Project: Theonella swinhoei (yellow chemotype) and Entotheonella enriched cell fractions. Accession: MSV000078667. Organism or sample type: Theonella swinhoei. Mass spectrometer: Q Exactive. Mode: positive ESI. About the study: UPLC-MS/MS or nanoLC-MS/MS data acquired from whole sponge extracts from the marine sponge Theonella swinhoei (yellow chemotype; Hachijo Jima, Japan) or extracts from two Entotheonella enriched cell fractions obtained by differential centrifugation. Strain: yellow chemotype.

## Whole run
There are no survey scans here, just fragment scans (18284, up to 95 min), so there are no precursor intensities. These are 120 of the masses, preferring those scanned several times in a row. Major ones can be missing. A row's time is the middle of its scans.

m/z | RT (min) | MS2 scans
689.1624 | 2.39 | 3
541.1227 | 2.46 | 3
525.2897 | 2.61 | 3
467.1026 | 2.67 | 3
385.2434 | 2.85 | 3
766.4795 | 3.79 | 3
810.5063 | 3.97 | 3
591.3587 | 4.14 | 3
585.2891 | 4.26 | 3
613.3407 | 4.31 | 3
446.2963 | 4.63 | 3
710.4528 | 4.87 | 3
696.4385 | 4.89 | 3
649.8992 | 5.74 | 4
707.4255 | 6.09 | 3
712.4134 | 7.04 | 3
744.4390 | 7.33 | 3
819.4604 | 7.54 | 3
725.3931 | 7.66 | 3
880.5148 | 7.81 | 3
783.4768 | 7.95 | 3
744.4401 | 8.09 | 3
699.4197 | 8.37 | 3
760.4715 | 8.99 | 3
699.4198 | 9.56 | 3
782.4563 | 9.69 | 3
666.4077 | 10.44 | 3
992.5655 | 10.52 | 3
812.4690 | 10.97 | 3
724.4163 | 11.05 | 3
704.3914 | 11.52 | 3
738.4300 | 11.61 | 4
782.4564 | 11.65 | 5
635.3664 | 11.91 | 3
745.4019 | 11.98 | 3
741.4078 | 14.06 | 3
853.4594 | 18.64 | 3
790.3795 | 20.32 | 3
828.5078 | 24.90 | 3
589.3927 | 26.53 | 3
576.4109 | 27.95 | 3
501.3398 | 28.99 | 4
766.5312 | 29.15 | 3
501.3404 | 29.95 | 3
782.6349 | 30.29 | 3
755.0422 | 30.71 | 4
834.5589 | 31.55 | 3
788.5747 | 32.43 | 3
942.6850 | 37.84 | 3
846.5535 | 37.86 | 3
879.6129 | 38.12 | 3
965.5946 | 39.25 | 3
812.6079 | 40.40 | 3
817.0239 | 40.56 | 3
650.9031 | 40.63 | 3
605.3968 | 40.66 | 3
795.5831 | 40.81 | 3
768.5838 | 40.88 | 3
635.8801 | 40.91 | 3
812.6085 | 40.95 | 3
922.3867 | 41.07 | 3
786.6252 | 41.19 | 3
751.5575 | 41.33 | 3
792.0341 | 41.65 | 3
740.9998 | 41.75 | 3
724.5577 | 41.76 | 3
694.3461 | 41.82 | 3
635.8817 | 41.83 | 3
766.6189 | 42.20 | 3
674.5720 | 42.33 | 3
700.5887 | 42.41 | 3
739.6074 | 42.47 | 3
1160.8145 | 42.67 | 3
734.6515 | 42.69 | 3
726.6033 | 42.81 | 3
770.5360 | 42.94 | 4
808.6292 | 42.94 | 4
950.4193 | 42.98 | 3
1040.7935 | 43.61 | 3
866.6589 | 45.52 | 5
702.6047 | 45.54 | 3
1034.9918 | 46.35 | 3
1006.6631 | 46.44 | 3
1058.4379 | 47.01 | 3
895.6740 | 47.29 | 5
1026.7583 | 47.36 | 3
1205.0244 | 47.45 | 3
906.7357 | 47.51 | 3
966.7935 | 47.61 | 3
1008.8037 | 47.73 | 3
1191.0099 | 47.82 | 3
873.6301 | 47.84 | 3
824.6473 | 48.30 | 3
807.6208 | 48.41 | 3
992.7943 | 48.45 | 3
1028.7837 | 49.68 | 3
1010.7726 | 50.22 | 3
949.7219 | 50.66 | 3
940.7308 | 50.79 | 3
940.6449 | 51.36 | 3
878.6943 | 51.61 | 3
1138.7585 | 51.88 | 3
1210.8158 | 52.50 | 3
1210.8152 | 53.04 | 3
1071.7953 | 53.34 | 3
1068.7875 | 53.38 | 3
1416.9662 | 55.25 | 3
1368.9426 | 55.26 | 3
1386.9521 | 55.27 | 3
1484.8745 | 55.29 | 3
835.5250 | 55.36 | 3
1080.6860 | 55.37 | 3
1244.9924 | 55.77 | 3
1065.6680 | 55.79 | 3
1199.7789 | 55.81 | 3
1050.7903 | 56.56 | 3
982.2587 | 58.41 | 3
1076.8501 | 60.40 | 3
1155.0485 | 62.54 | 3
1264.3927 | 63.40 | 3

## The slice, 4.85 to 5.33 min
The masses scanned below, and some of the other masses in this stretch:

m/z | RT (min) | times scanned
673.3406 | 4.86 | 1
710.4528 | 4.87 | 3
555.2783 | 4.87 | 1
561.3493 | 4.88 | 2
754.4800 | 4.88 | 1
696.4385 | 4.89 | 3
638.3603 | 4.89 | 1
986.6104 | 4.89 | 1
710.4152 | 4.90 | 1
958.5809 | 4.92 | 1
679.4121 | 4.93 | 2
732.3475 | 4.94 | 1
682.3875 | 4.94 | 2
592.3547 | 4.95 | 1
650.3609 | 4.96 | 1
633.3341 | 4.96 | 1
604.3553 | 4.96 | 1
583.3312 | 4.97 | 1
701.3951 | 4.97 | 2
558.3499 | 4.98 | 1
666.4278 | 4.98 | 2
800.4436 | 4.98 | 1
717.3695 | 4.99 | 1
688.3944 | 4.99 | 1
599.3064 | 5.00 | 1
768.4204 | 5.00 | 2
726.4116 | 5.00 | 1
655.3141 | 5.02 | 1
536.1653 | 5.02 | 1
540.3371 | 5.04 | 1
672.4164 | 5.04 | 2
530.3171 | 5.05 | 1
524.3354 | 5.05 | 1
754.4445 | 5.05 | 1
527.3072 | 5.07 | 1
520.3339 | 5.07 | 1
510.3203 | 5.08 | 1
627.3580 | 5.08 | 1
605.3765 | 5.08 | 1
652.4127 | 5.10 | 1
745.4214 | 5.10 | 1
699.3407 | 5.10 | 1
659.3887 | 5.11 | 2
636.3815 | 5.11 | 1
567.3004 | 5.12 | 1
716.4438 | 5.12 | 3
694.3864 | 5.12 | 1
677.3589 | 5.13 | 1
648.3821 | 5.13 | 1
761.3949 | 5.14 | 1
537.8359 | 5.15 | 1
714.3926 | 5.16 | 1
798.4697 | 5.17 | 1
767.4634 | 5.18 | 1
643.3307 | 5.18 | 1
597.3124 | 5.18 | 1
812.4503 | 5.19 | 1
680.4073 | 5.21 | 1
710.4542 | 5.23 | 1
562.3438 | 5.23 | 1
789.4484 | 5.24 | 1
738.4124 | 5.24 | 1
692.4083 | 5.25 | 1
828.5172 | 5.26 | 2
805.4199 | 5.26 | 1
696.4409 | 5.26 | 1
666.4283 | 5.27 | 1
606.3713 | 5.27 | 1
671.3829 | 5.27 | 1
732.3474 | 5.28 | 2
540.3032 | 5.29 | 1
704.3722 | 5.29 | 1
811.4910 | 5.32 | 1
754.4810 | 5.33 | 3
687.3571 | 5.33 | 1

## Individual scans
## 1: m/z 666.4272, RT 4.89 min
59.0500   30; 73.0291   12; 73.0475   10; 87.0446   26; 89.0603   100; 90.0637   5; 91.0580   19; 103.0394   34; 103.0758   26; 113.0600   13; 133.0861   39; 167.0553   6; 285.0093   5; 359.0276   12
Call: Fragments with one fitting formula: 103.0394 C4H7O3+, 89.0603 C4H9O2+, 87.0446 C4H7O2+, 73.0291 C3H5O2+, 59.0500 C3H7O+. No formula scored well. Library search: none.

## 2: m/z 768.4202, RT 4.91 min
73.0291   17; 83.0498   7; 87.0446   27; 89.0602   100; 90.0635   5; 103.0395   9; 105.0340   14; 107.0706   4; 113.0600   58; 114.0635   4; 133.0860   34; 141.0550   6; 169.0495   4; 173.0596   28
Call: Fragments with one fitting formula: 89.0602 C4H9O2+, 87.0446 C4H7O2+, 73.0291 C3H5O2+. No formula scored well. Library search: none.

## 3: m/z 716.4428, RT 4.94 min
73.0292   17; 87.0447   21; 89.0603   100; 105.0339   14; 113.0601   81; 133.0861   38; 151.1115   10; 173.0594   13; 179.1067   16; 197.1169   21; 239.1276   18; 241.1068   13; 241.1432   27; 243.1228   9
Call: Fragments with one fitting formula: 89.0603 C4H9O2+, 87.0447 C4H7O2+, 73.0292 C3H5O2+. Tentative formulas, best first: C33H66NO15+ 0.13. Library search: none.

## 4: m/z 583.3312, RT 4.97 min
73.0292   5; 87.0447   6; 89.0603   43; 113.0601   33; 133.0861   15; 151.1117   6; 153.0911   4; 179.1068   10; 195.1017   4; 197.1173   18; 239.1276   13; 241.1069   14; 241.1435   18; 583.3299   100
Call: Tentatively COCCOCCOCCOCCOCCOCCOCCOCCOCCOCCOCCOCCO (C25H52O13, [M+Na]+). Another ion of the same compound would help confirm this.
Fragment ions:
73.0292 C3H5O2+
87.0447 C4H7O2+
89.0603 C4H9O2+
113.0601 C6H9O2+
153.0911 C9H13O2+
583.3299 C25H52NaO13+ precursor

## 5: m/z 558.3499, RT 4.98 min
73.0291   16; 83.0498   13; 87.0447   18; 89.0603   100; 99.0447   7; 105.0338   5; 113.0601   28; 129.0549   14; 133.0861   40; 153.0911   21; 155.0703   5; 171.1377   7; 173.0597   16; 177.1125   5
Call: Fragments with one fitting formula: 89.0603 C4H9O2+, 87.0447 C4H7O2+, 73.0291 C3H5O2+. No formula scored well. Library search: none.

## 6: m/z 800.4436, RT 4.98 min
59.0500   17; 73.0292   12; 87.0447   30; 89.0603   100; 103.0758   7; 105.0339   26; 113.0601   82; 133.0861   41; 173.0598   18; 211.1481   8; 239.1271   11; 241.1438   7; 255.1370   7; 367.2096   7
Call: Fragments with one fitting formula: 89.0603 C4H9O2+, 87.0447 C4H7O2+, 73.0292 C3H5O2+, 59.0500 C3H7O+. No formula scored well. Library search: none.

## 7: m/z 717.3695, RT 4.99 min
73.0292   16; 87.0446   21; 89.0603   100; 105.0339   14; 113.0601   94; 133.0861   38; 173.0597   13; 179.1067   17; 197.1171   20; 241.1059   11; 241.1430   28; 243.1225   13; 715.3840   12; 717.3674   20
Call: Likely HO-PEG15-OH, OCCOCCOCCOCCOCCOCCOCCOCCOCCOCCOCCOCCOCCOCCOCCO (C30H62O16, [M+K]+). Likely class: Organooxygen compounds. Another ion of the same compound would help confirm this.
Fragment ions:
73.0292 C3H5O2+
87.0446 C4H7O2+
89.0603 C4H9O2+ from *CCOCCO
105.0339 C7H5O+
113.0601 C6H9O2+
179.1067 C11H15O2+
197.1171 C11H17O3+
241.1059 C12H17O5+
241.1430 C13H21O4+
243.1225 C12H19O5+
717.3674 C30H62KO16+ precursor

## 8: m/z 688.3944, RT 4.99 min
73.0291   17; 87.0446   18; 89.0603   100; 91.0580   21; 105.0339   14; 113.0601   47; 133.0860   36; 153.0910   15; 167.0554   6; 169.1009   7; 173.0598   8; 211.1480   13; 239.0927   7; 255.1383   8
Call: Fragments with one fitting formula: 89.0603 C4H9O2+, 87.0446 C4H7O2+, 73.0291 C3H5O2+. Tentative formulas, best first: C34H58NO13+ 0.10. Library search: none.

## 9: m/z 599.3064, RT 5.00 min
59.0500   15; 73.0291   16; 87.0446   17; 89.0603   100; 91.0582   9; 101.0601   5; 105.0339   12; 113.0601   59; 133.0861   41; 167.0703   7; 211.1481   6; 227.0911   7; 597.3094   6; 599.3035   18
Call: Elutes with scan 4, and the two masses fit one molecule, C25H52O13, as [M+Na]+ there and [M+K]+ here. From this scan alone: Fragments with one fitting formula: 89.0603 C4H9O2+, 87.0446 C4H7O2+, 73.0291 C3H5O2+, 59.0500 C3H7O+. Tentative formulas, best first: C30H47O12+ 0.14. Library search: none.

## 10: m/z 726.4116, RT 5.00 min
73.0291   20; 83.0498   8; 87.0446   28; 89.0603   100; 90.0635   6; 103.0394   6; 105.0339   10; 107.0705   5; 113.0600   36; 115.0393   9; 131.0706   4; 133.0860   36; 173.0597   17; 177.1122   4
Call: Fragments with one fitting formula: 103.0394 C4H7O3+, 89.0603 C4H9O2+, 87.0446 C4H7O2+, 73.0291 C3H5O2+. No formula scored well. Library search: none.

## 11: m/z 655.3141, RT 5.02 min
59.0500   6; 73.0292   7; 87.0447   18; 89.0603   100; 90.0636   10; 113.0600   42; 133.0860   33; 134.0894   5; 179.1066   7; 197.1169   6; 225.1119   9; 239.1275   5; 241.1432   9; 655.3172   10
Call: Fragments with one fitting formula: 89.0603 C4H9O2+, 87.0447 C4H7O2+, 73.0292 C3H5O2+, 59.0500 C3H7O+. Tentative formulas, best first: C29H51O16+ 0.39; C36H47O11+ 0.18; C33H51O11S+ 0.08. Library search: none.

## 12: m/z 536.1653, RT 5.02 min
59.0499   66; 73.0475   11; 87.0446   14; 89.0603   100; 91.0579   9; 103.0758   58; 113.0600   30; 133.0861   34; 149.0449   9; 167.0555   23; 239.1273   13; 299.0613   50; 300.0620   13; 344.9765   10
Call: Reads as siloxane background ion. A better scan would help confirm this.

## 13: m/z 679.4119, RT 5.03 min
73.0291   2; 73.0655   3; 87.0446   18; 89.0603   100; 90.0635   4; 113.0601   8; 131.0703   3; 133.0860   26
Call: Elutes with scan 7, and the two masses fit one molecule, C30H62O16, as [M+K]+ there and [M+H]+ here. Likely HO-PEG15-OH, OCCOCCOCCOCCOCCOCCOCCOCCOCCOCCOCCOCCOCCOCCOCCO (C30H62O16, [M+H]+). Likely class: Organooxygen compounds.
Fragment ions:
87.0446 C4H7O2+
89.0603 C4H9O2+ from *CCOCCO
113.0601 C6H9O2+
Possible structures for C30H62O16 [M+H]+ (probability):
HO-PEG15-OH, OCCOCCOCCOCCOCCOCCOCCOCCOCCOCCOCCOCCOCCOCCOCCO (86%)
none of these (14%)

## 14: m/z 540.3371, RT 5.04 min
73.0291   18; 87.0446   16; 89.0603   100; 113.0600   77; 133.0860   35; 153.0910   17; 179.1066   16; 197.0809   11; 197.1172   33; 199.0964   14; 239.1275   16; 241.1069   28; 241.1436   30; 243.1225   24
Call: Ion formula probably C25H50NO11+.
Fragment ions:
73.0291 C3H5O2+
87.0446 C4H7O2+
89.0603 C4H9O2+
113.0600 C6H9O2+
153.0910 C9H13O2+
179.1066 C11H15O2+
197.0809 C10H13O4+
197.1172 C11H17O3+
199.0964 C10H15O4+
239.1275 C13H19O4+
241.1069 C12H17O5+
241.1436 C13H21O4+
243.1225 C12H19O5+

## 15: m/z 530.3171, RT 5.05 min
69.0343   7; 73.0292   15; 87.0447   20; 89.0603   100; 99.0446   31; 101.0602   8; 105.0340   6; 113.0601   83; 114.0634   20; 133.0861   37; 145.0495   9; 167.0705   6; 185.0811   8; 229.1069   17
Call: Tentative formulas, best first: C23H48NO12+ 0.58. If right, neutral C23H44O12, [M+NH4]+. Assuming C23H48NO12+: fragments: 229.1069 C11H17O5+, 185.0811 C9H13O4+, 167.0705 C9H11O3+, 145.0495 C6H9O4+, 113.0601 C6H9O2+, 105.0340 C7H5O+, 101.0602 C5H9O2+, 99.0446 C5H7O2+, 89.0603 C4H9O2+, 87.0447 C4H7O2+, 73.0292 C3H5O2+, 69.0343 C4H5O+. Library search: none.

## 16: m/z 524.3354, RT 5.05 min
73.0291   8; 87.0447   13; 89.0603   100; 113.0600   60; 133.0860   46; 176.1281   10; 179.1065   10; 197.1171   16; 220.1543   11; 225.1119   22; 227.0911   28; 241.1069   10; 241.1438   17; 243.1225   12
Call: Fragments with one fitting formula: 89.0603 C4H9O2+, 87.0447 C4H7O2+, 73.0291 C3H5O2+. Tentative formulas, best first: C25H51NO8P+ 0.30. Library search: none.

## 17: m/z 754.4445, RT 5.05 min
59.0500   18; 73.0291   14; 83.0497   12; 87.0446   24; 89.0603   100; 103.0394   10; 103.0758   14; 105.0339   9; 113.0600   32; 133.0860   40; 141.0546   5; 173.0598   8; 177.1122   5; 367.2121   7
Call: Fragments with one fitting formula: 89.0603 C4H9O2+, 87.0446 C4H7O2+, 73.0291 C3H5O2+, 59.0500 C3H7O+. No formula scored well. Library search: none.

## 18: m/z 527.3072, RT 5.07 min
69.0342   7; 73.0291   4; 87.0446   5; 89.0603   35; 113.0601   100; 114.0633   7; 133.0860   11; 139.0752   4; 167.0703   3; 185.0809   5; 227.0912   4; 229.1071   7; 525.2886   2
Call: Ion formula probably C24H47O12+.
Fragment ions:
69.0342 C4H5O+
87.0446 C4H7O2+
89.0603 C4H9O2+
113.0601 C6H9O2+
185.0809 C9H13O4+
227.0912 C11H15O5+
229.1071 C11H17O5+

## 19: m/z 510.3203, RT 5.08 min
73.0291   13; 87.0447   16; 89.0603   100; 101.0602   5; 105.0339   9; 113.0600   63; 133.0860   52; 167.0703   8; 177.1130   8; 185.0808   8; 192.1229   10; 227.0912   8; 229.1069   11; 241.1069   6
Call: Ion formula probably C31H44NO5+. The call may need more than this one scan.
Fragment ions:
73.0291 C3H5O2+
87.0447 C4H7O2+
101.0602 C5H9O2+
105.0339 C7H5O+
113.0600 C6H9O2+
167.0703 C9H11O3+
185.0808 C9H13O4+
192.1229 C8H18NO4+
227.0912 C11H15O5+
229.1069 C11H17O5+
241.1069 C12H17O5+

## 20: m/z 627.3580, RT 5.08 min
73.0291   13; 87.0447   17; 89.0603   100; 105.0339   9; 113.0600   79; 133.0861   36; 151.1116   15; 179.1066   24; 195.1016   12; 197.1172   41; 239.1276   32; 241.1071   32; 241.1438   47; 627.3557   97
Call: Tentatively COCCOCCOCCOCCOCCOCCOCCOCCOCCOCCOCCOCCOCCO (C27H56O14, [M+Na]+). Likely class: Organooxygen compounds. Another ion of the same compound would help confirm this.
Fragment ions:
73.0291 C3H5O2+
87.0447 C4H7O2+
89.0603 C4H9O2+
105.0339 C7H5O+
113.0600 C6H9O2+
627.3557 C27H56NaO14+ precursor

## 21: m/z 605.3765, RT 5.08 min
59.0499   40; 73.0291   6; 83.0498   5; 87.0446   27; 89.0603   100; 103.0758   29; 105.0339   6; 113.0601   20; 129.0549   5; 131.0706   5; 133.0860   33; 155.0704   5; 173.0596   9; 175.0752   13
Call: Comes out with scan 20, and together they fit one molecule, C27H56O14, as [M+Na]+ there and [M+H]+ here. That would make the ion C27H57O14+.
Fragment ions:
59.0499 C3H7O+
73.0291 C3H5O2+
83.0498 C5H7O+
87.0446 C4H7O2+
89.0603 C4H9O2+
103.0758 C5H11O2+
105.0339 C7H5O+
113.0601 C6H9O2+
129.0549 C6H9O3+
131.0706 C6H11O3+
155.0704 C8H11O3+
175.0752 C11H11O2+

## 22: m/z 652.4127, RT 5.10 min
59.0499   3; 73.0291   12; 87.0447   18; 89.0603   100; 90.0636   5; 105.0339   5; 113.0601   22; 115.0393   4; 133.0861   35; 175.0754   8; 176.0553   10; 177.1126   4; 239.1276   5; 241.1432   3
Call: Tentatively HO-PEG14-OH, OCCOCCOCCOCCOCCOCCOCCOCCOCCOCCOCCOCCOCCOCCO (C28H58O15, [M+NH4]+).
Fragment ions:
73.0291 C3H5O2+
87.0447 C4H7O2+
89.0603 C4H9O2+
105.0339 C7H5O+
113.0601 C6H9O2+
175.0754 C11H11O2+
176.0553 C6H10NO5+
239.1276 C13H19O4+
Possible structures for C28H58O15 [M+NH4]+ (probability):
HO-PEG14-OH, OCCOCCOCCOCCOCCOCCOCCOCCOCCOCCOCCOCCOCCOCCO (61%)
none of these (39%)

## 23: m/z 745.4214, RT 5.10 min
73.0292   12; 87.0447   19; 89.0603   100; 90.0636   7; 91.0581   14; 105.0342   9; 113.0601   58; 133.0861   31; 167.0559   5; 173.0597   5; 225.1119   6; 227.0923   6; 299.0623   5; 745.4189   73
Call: Tentatively HO-PEG16-OH, OCCOCCOCCOCCOCCOCCOCCOCCOCCOCCOCCOCCOCCOCCOCCOCCO (C32H66O17, [M+Na]+). Another ion of the same compound would help confirm this.
Fragment ions:
73.0292 C3H5O2+
87.0447 C4H7O2+
89.0603 C4H9O2+
105.0342 C7H5O+
113.0601 C6H9O2+
167.0559 C5H11O6+
745.4189 C32H66NaO17+ precursor

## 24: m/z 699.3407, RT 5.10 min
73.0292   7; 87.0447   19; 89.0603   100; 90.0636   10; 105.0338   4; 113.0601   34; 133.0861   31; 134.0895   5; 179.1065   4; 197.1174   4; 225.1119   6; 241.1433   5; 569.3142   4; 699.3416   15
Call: Fragments with one fitting formula: 89.0603 C4H9O2+, 87.0447 C4H7O2+, 73.0292 C3H5O2+. Tentative formulas, best first: C31H55O17+ 0.40; C38H51O12+ 0.08. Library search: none.

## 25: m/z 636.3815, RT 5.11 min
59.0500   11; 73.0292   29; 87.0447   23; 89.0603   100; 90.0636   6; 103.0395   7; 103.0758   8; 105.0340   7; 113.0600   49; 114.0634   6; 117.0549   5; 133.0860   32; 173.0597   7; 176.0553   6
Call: Fragments with one fitting formula: 117.0549 C5H9O3+, 89.0603 C4H9O2+, 87.0447 C4H7O2+, 73.0292 C3H5O2+, 59.0500 C3H7O+. No formula scored well. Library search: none.

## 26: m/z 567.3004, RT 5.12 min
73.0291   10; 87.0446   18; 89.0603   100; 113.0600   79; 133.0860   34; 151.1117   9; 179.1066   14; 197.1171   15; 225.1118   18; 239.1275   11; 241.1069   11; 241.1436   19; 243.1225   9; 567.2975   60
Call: Fragments with one fitting formula: 89.0603 C4H9O2+, 87.0446 C4H7O2+, 73.0291 C3H5O2+. Tentative formulas, best first: C26H47O13+ 0.27. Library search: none.

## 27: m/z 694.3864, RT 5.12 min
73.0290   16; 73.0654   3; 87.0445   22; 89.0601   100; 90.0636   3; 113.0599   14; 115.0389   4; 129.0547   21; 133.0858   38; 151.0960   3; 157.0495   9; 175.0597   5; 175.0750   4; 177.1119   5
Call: Fragments with one fitting formula: 89.0601 C4H9O2+, 87.0445 C4H7O2+, 73.0290 C3H5O2+. No formula scored well. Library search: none.

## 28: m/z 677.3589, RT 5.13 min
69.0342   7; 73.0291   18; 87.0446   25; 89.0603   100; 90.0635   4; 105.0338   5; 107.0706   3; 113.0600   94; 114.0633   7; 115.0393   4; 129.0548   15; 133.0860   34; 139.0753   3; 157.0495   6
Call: Fragments with one fitting formula: 89.0603 C4H9O2+, 87.0446 C4H7O2+, 73.0291 C3H5O2+. Tentative formulas, best first: C29H57O17+ 0.10. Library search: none.

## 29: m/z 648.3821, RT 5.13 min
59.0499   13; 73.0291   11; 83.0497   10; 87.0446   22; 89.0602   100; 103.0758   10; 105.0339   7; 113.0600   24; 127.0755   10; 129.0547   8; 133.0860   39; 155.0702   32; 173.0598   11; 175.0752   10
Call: Fragments with one fitting formula: 89.0602 C4H9O2+, 87.0446 C4H7O2+, 73.0291 C3H5O2+, 59.0499 C3H7O+. Tentative formulas, best first: C28H58NO15+ 0.22. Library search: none.

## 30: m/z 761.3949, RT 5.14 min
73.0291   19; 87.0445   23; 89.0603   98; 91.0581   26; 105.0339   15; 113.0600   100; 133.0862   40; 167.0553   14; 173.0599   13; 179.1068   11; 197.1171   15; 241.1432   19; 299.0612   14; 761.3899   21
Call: Appears at about the same time as scan 23, and the two masses fit one molecule, C32H66O17, as [M+Na]+ there and [M+K]+ here. Tentatively HO-PEG16-OH, OCCOCCOCCOCCOCCOCCOCCOCCOCCOCCOCCOCCOCCOCCOCCOCCO (C32H66O17, [M+K]+). Another ion of the same compound would help confirm this.
Fragment ions:
73.0291 C3H5O2+
87.0445 C4H7O2+
89.0603 C4H9O2+
105.0339 C7H5O+
113.0600 C6H9O2+
167.0553 C5H11O6+
179.1068 C11H15O2+
197.1171 C11H17O3+
241.1432 C13H21O4+
761.3899 C32H66KO17+ precursor

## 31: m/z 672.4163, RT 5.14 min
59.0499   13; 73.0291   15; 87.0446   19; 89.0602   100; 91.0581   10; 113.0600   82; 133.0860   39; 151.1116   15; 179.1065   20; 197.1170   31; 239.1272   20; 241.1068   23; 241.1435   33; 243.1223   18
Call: Ion formula probably C31H62NO14+.
Fragment ions:
59.0499 C3H7O+
73.0291 C3H5O2+
87.0446 C4H7O2+
89.0602 C4H9O2+
113.0600 C6H9O2+
151.1116 C10H15O+
179.1065 C11H15O2+
197.1170 C11H17O3+
239.1272 C13H19O4+
241.1068 C12H17O5+
241.1435 C13H21O4+
243.1223 C12H19O5+

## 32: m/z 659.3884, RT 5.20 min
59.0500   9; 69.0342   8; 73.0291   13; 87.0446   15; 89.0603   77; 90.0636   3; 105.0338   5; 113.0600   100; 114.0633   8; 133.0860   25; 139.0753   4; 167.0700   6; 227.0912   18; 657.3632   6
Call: Ion formula probably C30H59O15+. Another ion of the same compound would help confirm this.
Fragment ions:
59.0500 C3H7O+
69.0342 C4H5O+
73.0291 C3H5O2+
87.0446 C4H7O2+
89.0603 C4H9O2+
105.0338 C7H5O+
113.0600 C6H9O2+
139.0753 C8H11O2+
167.0700 C9H11O3+
227.0912 C11H15O5+

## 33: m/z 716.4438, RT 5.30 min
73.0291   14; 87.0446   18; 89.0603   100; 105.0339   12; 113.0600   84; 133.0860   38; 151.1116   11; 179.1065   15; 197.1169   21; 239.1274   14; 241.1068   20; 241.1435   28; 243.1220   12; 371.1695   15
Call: Fragments with one fitting formula: 89.0603 C4H9O2+, 87.0446 C4H7O2+, 73.0291 C3H5O2+. Tentative formulas, best first: C33H66NO15+ 0.12. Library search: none.

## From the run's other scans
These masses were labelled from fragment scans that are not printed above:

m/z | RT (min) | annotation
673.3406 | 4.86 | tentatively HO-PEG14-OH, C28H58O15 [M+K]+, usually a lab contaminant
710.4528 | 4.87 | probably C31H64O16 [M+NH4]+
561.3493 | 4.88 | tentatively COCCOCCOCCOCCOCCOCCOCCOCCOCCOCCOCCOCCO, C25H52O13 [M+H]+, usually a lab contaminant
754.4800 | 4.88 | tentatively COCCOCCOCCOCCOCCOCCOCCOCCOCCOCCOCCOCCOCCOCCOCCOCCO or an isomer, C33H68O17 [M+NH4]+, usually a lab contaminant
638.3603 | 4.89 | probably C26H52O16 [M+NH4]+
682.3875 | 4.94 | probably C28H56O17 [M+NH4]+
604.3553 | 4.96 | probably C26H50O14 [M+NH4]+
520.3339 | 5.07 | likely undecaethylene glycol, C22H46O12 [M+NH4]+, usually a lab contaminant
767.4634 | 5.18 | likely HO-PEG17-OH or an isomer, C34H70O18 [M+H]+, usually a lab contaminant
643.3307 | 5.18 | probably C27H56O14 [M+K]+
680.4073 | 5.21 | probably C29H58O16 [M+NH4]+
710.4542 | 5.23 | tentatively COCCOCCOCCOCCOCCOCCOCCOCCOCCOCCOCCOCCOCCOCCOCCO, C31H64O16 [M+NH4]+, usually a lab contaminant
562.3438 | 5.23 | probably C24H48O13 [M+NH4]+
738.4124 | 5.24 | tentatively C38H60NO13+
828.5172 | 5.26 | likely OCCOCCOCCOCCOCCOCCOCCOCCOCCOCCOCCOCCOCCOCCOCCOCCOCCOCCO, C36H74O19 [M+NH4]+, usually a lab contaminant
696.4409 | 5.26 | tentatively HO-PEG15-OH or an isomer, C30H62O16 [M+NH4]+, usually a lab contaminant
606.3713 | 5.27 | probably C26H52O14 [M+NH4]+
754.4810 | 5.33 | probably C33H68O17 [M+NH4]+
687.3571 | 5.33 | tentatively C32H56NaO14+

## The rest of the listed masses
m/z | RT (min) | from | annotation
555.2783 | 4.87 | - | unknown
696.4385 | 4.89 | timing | probably [M+NH4]+ of the molecule that gives 679.4121 (likely HO-PEG15-OH), usually a lab contaminant
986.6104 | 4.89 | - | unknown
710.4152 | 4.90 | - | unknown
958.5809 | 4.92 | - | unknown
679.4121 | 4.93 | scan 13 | likely HO-PEG15-OH, C30H62O16 [M+H]+, usually a lab contaminant
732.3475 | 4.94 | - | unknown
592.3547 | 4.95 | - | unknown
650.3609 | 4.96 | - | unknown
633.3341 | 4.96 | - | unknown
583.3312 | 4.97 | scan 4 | tentatively COCCOCCOCCOCCOCCOCCOCCOCCOCCOCCOCCOCCO, C25H52O13 [M+Na]+, usually a lab contaminant
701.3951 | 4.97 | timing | probably [M+Na]+ of the molecule that gives 679.4121 (likely HO-PEG15-OH), usually a lab contaminant
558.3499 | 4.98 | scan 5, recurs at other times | unknown (perhaps background, or a peak's tail)
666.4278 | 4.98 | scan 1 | unknown
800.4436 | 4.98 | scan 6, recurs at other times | unknown (perhaps background, or a peak's tail)
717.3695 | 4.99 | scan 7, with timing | probably [M+K]+ of the molecule that gives 679.4121 (likely HO-PEG15-OH), usually a lab contaminant
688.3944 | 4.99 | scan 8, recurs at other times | unknown (perhaps background, or a peak's tail)
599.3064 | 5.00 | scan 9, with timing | probably [M+K]+ of the molecule that gives 583.3312 (tentatively COCCOCCOCCOCCOCCOCCOCCOCCOCCOCCOCCOCCO), usually a lab contaminant
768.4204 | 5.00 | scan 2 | unknown
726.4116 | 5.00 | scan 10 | unknown
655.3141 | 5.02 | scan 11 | unknown
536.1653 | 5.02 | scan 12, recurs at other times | probably a siloxane background ion (perhaps background, or a peak's tail)
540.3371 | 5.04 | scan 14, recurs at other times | tentatively C25H50NO11+ (perhaps background, or a peak's tail)
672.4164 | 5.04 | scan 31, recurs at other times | tentatively C31H62NO14+ (perhaps background, or a peak's tail)
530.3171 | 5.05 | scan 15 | unknown
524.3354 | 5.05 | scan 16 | unknown
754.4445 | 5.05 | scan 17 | unknown
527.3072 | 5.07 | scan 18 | tentatively C24H47O12+
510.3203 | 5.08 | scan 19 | tentatively C31H44NO5+
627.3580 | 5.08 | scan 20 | tentatively COCCOCCOCCOCCOCCOCCOCCOCCOCCOCCOCCOCCOCCO, C27H56O14 [M+Na]+, usually a lab contaminant
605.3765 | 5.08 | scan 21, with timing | probably [M+H]+ of the molecule that gives 627.3580 (tentatively COCCOCCOCCOCCOCCOCCOCCOCCOCCOCCOCCOCCOCCO), usually a lab contaminant
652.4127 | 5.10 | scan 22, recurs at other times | tentatively HO-PEG14-OH, C28H58O15 [M+NH4]+, usually a lab contaminant (perhaps background, or a peak's tail)
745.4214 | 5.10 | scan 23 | tentatively HO-PEG16-OH, C32H66O17 [M+Na]+, usually a lab contaminant
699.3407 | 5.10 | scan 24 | unknown
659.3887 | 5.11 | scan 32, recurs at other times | tentatively C30H59O15+ (perhaps background, or a peak's tail)
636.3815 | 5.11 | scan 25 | unknown
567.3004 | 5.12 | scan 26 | unknown
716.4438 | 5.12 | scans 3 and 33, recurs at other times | unknown (perhaps background, or a peak's tail)
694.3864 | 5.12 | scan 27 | unknown
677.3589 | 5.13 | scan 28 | unknown
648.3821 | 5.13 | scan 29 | unknown
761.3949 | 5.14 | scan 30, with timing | probably [M+K]+ of the molecule that gives 745.4214 (tentatively HO-PEG16-OH), usually a lab contaminant
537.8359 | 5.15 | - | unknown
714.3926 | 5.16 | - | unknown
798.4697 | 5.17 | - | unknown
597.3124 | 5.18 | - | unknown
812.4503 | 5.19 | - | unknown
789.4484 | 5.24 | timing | probably [M+Na]+ of the molecule that gives 767.4634 (likely HO-PEG17-OH or an isomer), usually a lab contaminant
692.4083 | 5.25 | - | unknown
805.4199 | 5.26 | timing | probably [M+K]+ of the molecule that gives 767.4634 (likely HO-PEG17-OH or an isomer), usually a lab contaminant
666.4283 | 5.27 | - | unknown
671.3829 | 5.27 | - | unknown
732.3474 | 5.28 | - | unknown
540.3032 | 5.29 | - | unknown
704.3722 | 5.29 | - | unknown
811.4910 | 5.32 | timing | probably [M+H]+ of the molecule that gives 828.5172 (C36H74O19), usually a lab contaminant

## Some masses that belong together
- At 4.93 min, 4 masses probably come from one molecule, likely HO-PEG15-OH (C30H62O16), usually a lab contaminant: 679.4121 [M+H]+, 701.3951 [M+Na]+, 696.4385 [M+NH4]+ and 717.3695 [M+K]+.
- At 4.97 min, 2 masses probably come from one molecule, tentatively COCCOCCOCCOCCOCCOCCOCCOCCOCCOCCOCCOCCO (C25H52O13), usually a lab contaminant: 583.3312 [M+Na]+ and 599.3064 [M+K]+.
- At 5.08 min, 2 masses probably come from one molecule, tentatively COCCOCCOCCOCCOCCOCCOCCOCCOCCOCCOCCOCCOCCO (C27H56O14), usually a lab contaminant: 627.3580 [M+Na]+ and 605.3765 [M+H]+.
- At 5.10 min, 2 masses probably come from one molecule, tentatively HO-PEG16-OH (C32H66O17), usually a lab contaminant: 745.4214 [M+Na]+ and 761.3949 [M+K]+.
- At 5.18 min, 3 masses probably come from one molecule, likely HO-PEG17-OH or an isomer (C34H70O18), usually a lab contaminant: 767.4634 [M+H]+, 789.4484 [M+Na]+ and 805.4199 [M+K]+.
- At 5.26 min, 2 masses probably come from one molecule, likely OCCOCCOCCOCCOCCOCCOCCOCCOCCOCCOCCOCCOCCOCCOCCOCCOCCOCCO (C36H74O19), usually a lab contaminant: 828.5172 [M+NH4]+ and 811.4910 [M+H]+.